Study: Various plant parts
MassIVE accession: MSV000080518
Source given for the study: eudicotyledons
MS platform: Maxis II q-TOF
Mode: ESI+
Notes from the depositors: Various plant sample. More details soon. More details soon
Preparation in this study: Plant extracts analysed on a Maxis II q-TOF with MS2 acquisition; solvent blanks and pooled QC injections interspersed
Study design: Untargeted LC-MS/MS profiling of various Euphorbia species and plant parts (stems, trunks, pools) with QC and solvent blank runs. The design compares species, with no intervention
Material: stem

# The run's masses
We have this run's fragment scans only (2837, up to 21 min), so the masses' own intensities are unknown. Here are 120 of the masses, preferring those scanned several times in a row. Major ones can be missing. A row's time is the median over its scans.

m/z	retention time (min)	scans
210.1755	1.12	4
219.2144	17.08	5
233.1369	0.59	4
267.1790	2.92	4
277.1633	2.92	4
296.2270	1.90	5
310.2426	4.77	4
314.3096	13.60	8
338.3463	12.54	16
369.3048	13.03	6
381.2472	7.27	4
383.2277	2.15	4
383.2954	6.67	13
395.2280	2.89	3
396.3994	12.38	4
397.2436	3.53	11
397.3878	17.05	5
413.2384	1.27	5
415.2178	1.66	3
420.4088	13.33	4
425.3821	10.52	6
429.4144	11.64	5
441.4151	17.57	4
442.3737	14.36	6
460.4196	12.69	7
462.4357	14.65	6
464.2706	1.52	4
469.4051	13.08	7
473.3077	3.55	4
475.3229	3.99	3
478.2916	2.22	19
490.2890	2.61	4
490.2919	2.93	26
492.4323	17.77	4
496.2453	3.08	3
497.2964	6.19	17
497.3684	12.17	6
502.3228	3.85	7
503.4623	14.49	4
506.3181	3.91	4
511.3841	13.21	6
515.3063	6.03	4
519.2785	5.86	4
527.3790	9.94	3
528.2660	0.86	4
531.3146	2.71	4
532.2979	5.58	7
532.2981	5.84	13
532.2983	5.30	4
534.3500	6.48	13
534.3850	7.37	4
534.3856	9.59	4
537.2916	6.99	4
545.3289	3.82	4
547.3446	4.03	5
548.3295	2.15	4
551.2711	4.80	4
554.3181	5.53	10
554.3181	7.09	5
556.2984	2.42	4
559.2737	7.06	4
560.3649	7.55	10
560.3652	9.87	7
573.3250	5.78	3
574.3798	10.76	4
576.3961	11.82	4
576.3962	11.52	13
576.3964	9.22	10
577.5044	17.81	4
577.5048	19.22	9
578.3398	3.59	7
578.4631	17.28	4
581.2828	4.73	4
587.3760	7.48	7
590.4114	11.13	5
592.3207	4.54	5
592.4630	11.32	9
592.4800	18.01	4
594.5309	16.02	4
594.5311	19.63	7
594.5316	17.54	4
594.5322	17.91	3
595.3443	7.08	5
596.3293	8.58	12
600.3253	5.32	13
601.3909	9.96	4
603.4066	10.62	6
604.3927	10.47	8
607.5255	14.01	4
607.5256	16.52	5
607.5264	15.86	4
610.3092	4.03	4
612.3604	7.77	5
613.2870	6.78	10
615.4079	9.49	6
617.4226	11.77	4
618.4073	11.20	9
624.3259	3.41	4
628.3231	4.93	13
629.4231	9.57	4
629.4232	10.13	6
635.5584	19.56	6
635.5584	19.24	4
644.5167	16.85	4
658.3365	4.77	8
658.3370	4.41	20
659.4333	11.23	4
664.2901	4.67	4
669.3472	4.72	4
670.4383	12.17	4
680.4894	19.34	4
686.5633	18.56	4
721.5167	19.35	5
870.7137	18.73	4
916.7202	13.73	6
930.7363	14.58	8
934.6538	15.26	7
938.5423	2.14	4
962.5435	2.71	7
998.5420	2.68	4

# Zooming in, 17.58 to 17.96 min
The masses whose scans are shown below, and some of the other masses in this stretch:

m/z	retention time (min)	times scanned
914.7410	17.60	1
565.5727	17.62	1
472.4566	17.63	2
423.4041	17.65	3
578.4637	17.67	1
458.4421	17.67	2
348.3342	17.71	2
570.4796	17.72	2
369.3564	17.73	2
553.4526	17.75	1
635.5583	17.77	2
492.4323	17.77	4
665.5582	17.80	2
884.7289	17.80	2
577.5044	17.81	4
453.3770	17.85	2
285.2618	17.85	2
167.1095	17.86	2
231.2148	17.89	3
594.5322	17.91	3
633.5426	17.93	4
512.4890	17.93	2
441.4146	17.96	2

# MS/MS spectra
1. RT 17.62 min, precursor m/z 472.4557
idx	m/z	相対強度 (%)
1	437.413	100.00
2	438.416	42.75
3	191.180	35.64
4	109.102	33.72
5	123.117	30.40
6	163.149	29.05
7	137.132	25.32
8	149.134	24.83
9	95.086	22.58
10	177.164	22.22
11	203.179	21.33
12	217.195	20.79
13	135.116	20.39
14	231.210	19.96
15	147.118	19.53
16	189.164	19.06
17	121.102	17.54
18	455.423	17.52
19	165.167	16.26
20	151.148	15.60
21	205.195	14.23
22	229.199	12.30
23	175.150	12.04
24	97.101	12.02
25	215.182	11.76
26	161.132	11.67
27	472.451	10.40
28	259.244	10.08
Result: Fragments with one fitting formula: 163.149 C12H19+, 149.134 C11H17+, 123.117 C9H15+, 121.102 C9H13+, 109.102 C8H13+, 97.101 C7H13+. Ranked ion formulas (unconfirmed): C32H58NO+, score 0.45. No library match.

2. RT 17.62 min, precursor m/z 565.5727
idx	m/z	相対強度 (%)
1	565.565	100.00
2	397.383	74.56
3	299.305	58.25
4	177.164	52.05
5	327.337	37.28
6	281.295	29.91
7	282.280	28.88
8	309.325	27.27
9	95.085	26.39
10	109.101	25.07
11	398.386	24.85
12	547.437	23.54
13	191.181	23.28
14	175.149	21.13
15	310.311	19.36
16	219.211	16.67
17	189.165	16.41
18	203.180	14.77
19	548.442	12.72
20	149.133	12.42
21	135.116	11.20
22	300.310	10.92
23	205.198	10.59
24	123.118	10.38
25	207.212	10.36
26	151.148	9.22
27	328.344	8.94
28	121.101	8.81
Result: Ion formula probably C36H73N2O2+. A better scan would help confirm this.
Peak assignments: m/z 565.565 precursor; m/z 327.337 C20H43N2O+; m/z 310.311 C20H40NO+; m/z 309.325 C20H41N2+; m/z 299.305 C18H39N2O+; m/z 282.280 C18H36NO+; m/z 281.295 C18H37N2+; m/z 219.211 C16H27+; m/z 207.212 C15H27+; m/z 203.180 C15H23+; m/z 191.181 C14H23+; m/z 189.165 C14H21+; m/z 177.164 C13H21+; m/z 175.149 C13H19+; m/z 151.148 C11H19+; m/z 149.133 C11H17+; m/z 135.116 C10H15+; m/z 123.118 C9H15+; m/z 121.101 C9H13+; m/z 109.101 C8H13+; m/z 95.085 C7H11+

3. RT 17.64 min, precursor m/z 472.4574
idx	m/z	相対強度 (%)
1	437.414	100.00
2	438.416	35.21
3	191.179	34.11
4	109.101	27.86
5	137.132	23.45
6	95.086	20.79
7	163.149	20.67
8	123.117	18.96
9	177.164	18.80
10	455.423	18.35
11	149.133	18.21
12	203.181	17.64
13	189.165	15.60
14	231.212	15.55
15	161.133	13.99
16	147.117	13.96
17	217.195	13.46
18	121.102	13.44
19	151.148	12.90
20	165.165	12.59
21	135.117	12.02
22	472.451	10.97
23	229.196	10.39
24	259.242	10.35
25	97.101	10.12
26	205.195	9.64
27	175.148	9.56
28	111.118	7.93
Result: Fragments with one fitting formula: 165.165 C12H21+, 163.149 C12H19+, 151.148 C11H19+, 149.133 C11H17+, 121.102 C9H13+, 111.118 C8H15+, 97.101 C7H13+. Formula: undetermined. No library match.

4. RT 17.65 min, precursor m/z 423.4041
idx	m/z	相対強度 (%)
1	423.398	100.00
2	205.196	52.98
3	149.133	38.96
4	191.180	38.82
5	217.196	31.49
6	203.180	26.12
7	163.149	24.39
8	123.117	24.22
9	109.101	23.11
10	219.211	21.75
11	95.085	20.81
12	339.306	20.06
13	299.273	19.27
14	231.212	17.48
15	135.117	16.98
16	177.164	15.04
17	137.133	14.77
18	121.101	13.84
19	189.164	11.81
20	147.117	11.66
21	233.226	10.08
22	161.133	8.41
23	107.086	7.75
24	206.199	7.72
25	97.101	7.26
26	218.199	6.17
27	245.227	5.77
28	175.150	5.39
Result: Ion formula probably C31H51+.
Peak assignments: m/z 423.398 precursor; m/z 339.306 C25H39+ (C6H12 lost); m/z 299.273 C22H35+ (C9H16 lost); m/z 245.227 C18H29+ (C13H22 lost); m/z 233.226 C17H29+ (C14H22 lost); m/z 231.212 C17H27+ (C14H24 lost); m/z 219.211 C16H27+; m/z 217.196 C16H25+; m/z 205.196 C15H25+; m/z 203.180 C15H23+; m/z 191.180 C14H23+; m/z 189.164 C14H21+; m/z 177.164 C13H21+; m/z 163.149 C12H19+; m/z 161.133 C12H17+; m/z 149.133 C11H17+; m/z 147.117 C11H15+; m/z 137.133 C10H17+; m/z 135.117 C10H15+; m/z 123.117 C9H15+; m/z 121.101 C9H13+; m/z 109.101 C8H13+; m/z 107.086 C8H11+; m/z 97.101 C7H13+; m/z 95.085 C7H11+

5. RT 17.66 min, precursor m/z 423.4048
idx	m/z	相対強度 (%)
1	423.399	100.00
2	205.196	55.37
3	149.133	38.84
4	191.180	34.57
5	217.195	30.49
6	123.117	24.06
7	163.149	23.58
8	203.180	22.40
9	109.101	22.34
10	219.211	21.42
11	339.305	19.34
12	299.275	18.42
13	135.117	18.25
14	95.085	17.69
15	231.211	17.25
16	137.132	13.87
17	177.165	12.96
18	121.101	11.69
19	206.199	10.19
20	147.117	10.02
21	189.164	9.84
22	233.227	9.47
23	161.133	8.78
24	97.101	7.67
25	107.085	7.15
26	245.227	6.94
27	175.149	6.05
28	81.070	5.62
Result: Fragments with one fitting formula: 163.149 C12H19+, 149.133 C11H17+, 135.117 C10H15+, 121.101 C9H13+, 97.101 C7H13+. Formula: undetermined. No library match.

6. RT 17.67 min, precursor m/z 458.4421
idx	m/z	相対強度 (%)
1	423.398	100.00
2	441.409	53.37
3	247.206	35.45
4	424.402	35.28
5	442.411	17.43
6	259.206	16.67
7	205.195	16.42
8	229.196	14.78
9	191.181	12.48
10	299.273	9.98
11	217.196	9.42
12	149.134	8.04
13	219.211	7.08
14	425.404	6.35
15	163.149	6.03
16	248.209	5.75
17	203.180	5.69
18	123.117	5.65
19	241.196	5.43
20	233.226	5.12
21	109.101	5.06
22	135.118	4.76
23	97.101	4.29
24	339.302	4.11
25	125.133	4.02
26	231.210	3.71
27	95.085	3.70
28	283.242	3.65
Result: Fragments with one fitting formula: 163.149 C12H19+, 149.134 C11H17+, 123.117 C9H15+. Formula: undetermined. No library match.

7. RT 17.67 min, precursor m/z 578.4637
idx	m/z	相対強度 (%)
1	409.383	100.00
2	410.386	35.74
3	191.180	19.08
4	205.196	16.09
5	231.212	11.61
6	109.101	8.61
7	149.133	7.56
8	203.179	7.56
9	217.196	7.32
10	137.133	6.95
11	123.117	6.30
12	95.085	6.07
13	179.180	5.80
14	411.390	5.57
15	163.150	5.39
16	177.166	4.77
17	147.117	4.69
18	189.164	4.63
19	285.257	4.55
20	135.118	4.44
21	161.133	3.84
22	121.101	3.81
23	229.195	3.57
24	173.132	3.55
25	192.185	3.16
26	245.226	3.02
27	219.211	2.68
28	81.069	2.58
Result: Fragments with one fitting formula: 149.133 C11H17+, 137.133 C10H17+. Formula: undetermined. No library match.

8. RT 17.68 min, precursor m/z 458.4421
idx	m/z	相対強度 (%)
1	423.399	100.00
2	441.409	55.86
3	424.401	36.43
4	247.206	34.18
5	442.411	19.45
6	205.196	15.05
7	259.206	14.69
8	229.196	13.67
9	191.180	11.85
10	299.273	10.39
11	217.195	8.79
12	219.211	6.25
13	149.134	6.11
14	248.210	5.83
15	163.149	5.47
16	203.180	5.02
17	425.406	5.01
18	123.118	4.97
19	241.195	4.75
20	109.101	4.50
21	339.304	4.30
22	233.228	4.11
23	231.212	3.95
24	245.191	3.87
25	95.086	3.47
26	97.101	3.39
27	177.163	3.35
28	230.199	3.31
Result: Fragments with one fitting formula: 163.149 C12H19+, 149.134 C11H17+. Formula: undetermined. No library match.

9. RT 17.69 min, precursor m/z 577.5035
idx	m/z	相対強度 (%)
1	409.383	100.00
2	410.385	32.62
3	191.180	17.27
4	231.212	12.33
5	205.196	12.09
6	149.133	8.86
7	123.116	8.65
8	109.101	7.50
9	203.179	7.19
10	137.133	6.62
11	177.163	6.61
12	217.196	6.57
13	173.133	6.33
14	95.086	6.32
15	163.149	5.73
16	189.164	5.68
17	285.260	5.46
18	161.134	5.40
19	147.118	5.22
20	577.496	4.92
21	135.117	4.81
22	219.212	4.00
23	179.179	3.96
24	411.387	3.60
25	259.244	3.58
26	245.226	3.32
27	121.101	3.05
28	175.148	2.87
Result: Fragments with one fitting formula: 163.149 C12H19+, 149.133 C11H17+, 137.133 C10H17+, 95.086 C7H11+. Ranked ion formulas (unconfirmed): C40H65O2+, score 0.27. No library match.

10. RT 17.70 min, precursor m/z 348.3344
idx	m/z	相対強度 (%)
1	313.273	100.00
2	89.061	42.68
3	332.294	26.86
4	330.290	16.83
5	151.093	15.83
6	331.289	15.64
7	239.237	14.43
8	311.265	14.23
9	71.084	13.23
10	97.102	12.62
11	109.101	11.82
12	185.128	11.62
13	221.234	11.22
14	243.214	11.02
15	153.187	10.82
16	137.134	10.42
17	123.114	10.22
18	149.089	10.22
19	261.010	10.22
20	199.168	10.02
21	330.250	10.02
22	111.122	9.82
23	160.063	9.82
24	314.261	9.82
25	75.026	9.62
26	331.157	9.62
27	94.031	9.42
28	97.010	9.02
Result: Fragments with one fitting formula: 97.102 C7H13+, 89.061 C4H9O2+, 71.084 C5H11+. Formula: undetermined. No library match.

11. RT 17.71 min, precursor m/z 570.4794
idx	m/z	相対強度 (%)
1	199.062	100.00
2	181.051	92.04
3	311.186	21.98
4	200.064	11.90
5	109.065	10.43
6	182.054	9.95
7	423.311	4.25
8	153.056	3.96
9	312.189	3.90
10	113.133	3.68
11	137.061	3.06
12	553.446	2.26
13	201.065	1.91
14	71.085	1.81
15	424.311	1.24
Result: Ion formula probably C33H64NO6+. A better scan would help confirm this.
Peak assignments: m/z 311.186 C17H27O5+; m/z 199.062 C9H11O5+; m/z 181.051 C9H9O4+; m/z 109.065 C7H9O+
Structure candidates for C33H60O6 [M+NH4]+, most likely first: 10% tris(2-ethylhexyl) cyclohexane-1,2,4-tricarboxylate, CCCCC(CC)COC(=O)C1CCC(C(=O)OCC(CC)CCCC)C(C(=O)OCC(CC)CCCC)C1; 6% tris(2-ethylhexyl) cyclohexane-1,2,3-tricarboxylate, CCCCC(CC)COC(=O)C1CCCC(C(=O)OCC(CC)CCCC)C1C(=O)OCC(CC)CCCC; 5% tris(2-ethylhexyl) cyclohexane-1,3,5-tricarboxylate, CCCCC(CC)COC(=O)C1CC(C(=O)OCC(CC)CCCC)CC(C(=O)OCC(CC)CCCC)C1; 3% trioctyl cyclohexane-1,3,5-tricarboxylate, CCCCCCCCOC(=O)C1CC(C(=O)OCCCCCCCC)CC(C(=O)OCCCCCCCC)C1; 76% not listed

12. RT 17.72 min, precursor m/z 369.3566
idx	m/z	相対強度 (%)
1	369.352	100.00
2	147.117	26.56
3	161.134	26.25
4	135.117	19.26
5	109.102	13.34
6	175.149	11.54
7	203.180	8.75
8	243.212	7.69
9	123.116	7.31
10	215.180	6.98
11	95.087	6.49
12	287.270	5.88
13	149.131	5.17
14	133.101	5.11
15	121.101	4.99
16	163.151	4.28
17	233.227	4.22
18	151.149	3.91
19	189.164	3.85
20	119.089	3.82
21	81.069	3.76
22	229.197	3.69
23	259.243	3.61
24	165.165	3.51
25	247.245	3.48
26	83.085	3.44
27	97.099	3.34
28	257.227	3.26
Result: Fragments with one fitting formula: 165.165 C12H21+, 151.149 C11H19+, 109.102 C8H13+, 97.099 C7H13+, 95.087 C7H11+, 83.085 C6H11+. Formula: undetermined. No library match.

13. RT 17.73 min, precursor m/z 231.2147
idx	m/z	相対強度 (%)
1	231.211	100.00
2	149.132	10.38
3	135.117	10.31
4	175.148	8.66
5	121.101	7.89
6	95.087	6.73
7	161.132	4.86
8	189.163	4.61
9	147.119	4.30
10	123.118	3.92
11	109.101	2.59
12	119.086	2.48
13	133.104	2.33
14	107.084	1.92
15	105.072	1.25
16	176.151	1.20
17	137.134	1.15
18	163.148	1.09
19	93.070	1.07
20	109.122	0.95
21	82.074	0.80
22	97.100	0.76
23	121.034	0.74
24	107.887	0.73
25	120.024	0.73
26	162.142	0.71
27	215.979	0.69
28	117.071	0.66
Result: Fragments with one fitting formula: 95.087 C7H11+. Formula: undetermined. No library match.

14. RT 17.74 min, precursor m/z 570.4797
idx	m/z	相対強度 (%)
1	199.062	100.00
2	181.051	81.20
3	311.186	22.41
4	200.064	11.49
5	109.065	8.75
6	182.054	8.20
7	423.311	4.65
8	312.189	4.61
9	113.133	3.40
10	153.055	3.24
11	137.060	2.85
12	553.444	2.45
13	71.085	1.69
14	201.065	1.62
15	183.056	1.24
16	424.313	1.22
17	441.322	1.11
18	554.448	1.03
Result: Ion formula probably C33H64NO6+. A better scan would help confirm this.

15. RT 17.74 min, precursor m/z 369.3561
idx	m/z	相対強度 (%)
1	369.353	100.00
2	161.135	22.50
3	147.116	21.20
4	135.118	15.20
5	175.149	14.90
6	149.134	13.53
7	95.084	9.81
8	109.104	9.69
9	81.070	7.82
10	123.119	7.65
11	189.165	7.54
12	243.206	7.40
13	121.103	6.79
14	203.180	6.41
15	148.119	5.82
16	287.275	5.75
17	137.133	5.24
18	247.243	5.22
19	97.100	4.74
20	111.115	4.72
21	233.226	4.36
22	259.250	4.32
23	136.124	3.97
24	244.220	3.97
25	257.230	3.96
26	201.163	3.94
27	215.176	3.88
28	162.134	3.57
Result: Tentatively Cholesterol, CC(C)CCCC(C)C1CCC2C3CC=C4CC(O)CCC4(C)C3CCC12C (C27H46O, [M+H-H2O]+). Class: Steroids and steroid derivatives.
Peak assignments: m/z 369.353 precursor; m/z 287.275 C21H35+ (C6H10 lost); m/z 247.243 C18H31+ (C9H14 lost); m/z 233.226 C17H29+ (C10H16 lost); m/z 215.176 C16H23+ (C11H22 lost); m/z 203.180 C15H23+ (C12H22 lost); m/z 201.163 C15H21+ (C12H24 lost); m/z 189.165 C14H21+ (C13H24 lost); m/z 175.149 C13H19+ (C14H26 lost); m/z 149.134 C11H17+; m/z 147.116 C11H15+; m/z 137.133 C10H17+; m/z 135.118 C10H15+; m/z 111.115 C8H15+; m/z 97.100 C7H13+; m/z 95.084 C7H11+; m/z 81.070 C6H9+
Structure candidates for C27H46O [M+H-H2O]+, most likely first: 59% Cholesterol, CC(C)CCCC(C)C1CCC2C3CC=C4CC(O)CCC4(C)C3CCC12C; 41% not listed

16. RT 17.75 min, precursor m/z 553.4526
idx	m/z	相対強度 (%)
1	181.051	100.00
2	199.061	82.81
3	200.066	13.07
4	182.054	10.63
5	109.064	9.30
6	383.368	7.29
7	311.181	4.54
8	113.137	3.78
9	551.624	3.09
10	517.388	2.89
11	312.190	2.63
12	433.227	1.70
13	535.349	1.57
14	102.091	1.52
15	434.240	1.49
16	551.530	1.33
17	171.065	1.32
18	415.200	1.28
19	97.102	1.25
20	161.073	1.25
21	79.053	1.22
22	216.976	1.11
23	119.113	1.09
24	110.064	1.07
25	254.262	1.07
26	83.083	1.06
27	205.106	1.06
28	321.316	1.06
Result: Ion formula probably C33H61O6+. A better scan would help confirm this.
Peak assignments: m/z 311.181 C17H27O5+; m/z 199.061 C9H11O5+; m/z 181.051 C9H9O4+; m/z 109.064 C7H9O+
Structure candidates for C33H60O6 [M+H]+, most likely first: 10% tris(2-ethylhexyl) cyclohexane-1,2,4-tricarboxylate, CCCCC(CC)COC(=O)C1CCC(C(=O)OCC(CC)CCCC)C(C(=O)OCC(CC)CCCC)C1; 7% tris(2-ethylhexyl) cyclohexane-1,2,3-tricarboxylate, CCCCC(CC)COC(=O)C1CCCC(C(=O)OCC(CC)CCCC)C1C(=O)OCC(CC)CCCC; 3% trioctyl cyclohexane-1,3,5-tricarboxylate, CCCCCCCCOC(=O)C1CC(C(=O)OCCCCCCCC)CC(C(=O)OCCCCCCCC)C1; 80% not listed

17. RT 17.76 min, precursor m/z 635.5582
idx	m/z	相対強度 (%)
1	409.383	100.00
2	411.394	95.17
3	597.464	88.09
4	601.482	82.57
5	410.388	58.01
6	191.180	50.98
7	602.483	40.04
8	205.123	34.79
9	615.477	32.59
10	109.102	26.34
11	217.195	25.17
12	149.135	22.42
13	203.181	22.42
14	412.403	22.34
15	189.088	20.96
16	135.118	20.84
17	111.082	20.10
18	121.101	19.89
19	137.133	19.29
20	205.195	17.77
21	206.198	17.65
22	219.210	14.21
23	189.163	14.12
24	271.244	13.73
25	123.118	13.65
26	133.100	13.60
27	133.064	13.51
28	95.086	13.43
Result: Fragments with one fitting formula: 137.133 C10H17+, 135.118 C10H15+, 123.118 C9H15+, 111.082 C7H11O+, 109.102 C8H13+. Formula: undetermined. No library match.

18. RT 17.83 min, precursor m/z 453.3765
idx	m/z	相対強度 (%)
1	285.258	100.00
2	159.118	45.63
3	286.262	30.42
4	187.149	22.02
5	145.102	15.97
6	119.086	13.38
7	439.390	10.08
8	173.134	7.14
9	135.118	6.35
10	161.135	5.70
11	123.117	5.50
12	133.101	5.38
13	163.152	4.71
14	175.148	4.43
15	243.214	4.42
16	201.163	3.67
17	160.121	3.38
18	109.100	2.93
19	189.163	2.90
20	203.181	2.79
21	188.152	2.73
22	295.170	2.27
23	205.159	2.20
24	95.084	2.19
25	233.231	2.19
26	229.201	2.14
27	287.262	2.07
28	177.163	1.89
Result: Fragments with one fitting formula: 135.118 C10H15+, 123.117 C9H15+. Formula: undetermined. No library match.

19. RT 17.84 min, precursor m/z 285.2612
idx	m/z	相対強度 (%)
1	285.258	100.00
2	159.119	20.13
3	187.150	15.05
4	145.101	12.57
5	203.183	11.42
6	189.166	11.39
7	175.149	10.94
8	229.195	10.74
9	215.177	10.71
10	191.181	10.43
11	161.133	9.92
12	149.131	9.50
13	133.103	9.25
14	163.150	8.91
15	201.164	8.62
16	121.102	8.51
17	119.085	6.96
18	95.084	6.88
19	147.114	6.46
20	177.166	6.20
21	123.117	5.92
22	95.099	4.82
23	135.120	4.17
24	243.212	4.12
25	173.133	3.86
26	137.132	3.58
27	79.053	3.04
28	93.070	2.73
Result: Ion formula probably C21H33+.
Peak assignments: m/z 285.258 precursor; m/z 243.212 C18H27+ (C3H6 lost); m/z 229.195 C17H25+ (C4H8 lost); m/z 215.177 C16H23+ (C5H10 lost); m/z 201.164 C15H21+ (C6H12 lost); m/z 191.181 C14H23+ (C7H10 lost); m/z 187.150 C14H19+ (C7H14 lost); m/z 175.149 C13H19+ (C8H14 lost); m/z 173.133 C13H17+ (C8H16 lost); m/z 161.133 C12H17+ (C9H16 lost); m/z 149.131 C11H17+ (C10H16 lost); m/z 145.101 C11H13+ (C10H20 lost); m/z 137.132 C10H17+ (C11H16 lost); m/z 123.117 C9H15+ (C12H18 lost); m/z 121.102 C9H13+ (C12H20 lost); m/z 119.085 C9H11+ (C12H22 lost); m/z 95.084 C7H11+ (C14H22 lost); m/z 93.070 C7H9+ (C14H24 lost); m/z 79.053 C6H7+

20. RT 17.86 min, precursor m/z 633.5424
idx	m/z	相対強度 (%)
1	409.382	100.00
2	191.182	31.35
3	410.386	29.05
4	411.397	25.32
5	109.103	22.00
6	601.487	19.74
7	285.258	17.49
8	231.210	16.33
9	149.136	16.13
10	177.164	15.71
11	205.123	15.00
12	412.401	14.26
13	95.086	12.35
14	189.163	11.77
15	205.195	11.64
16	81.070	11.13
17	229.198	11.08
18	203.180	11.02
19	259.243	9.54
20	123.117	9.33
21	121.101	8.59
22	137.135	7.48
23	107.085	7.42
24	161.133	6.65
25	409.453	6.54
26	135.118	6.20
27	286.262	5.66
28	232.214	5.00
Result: The ion is C40H73O5+. A better scan would help confirm this. Some main peaks are unassigned, so the spectrum may be mixed.

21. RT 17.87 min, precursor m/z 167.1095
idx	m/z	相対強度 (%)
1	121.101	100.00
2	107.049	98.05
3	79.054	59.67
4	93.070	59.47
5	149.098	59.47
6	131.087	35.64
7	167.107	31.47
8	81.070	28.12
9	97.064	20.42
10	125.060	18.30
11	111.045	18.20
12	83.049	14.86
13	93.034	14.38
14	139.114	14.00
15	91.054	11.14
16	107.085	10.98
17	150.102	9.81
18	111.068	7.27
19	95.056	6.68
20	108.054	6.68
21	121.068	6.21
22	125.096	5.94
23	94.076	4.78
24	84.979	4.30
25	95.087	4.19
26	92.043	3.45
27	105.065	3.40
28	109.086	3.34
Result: Neutral losses: H2O to 149.098, CO to 139.114, 2 H2O to 131.087. Formula: undetermined. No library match.

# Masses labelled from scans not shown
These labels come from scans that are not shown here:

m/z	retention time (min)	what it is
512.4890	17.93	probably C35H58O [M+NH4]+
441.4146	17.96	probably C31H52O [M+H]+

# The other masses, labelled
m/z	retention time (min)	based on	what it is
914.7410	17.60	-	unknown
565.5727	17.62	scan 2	tentatively C36H73N2O2+
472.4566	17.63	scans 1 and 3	unknown
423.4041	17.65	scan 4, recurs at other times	tentatively C31H51+ (perhaps background, or a peak's tail)
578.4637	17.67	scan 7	unknown
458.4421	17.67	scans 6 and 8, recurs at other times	unknown (perhaps background, or a peak's tail)
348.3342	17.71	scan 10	unknown
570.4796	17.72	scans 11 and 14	tentatively C33H64NO6+
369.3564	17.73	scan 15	tentatively Cholesterol, C27H46O [M+H-H2O]+
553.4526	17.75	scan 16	tentatively C33H61O6+
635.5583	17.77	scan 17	unknown
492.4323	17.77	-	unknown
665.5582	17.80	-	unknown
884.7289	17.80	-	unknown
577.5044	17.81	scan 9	unknown
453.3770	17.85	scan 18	unknown
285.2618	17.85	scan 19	tentatively C21H33+
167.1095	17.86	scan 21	unknown
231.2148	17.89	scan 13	unknown
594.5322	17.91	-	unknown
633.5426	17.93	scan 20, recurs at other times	probably C40H73O5+ (the spectrum may be mixed) (perhaps background, or a peak's tail)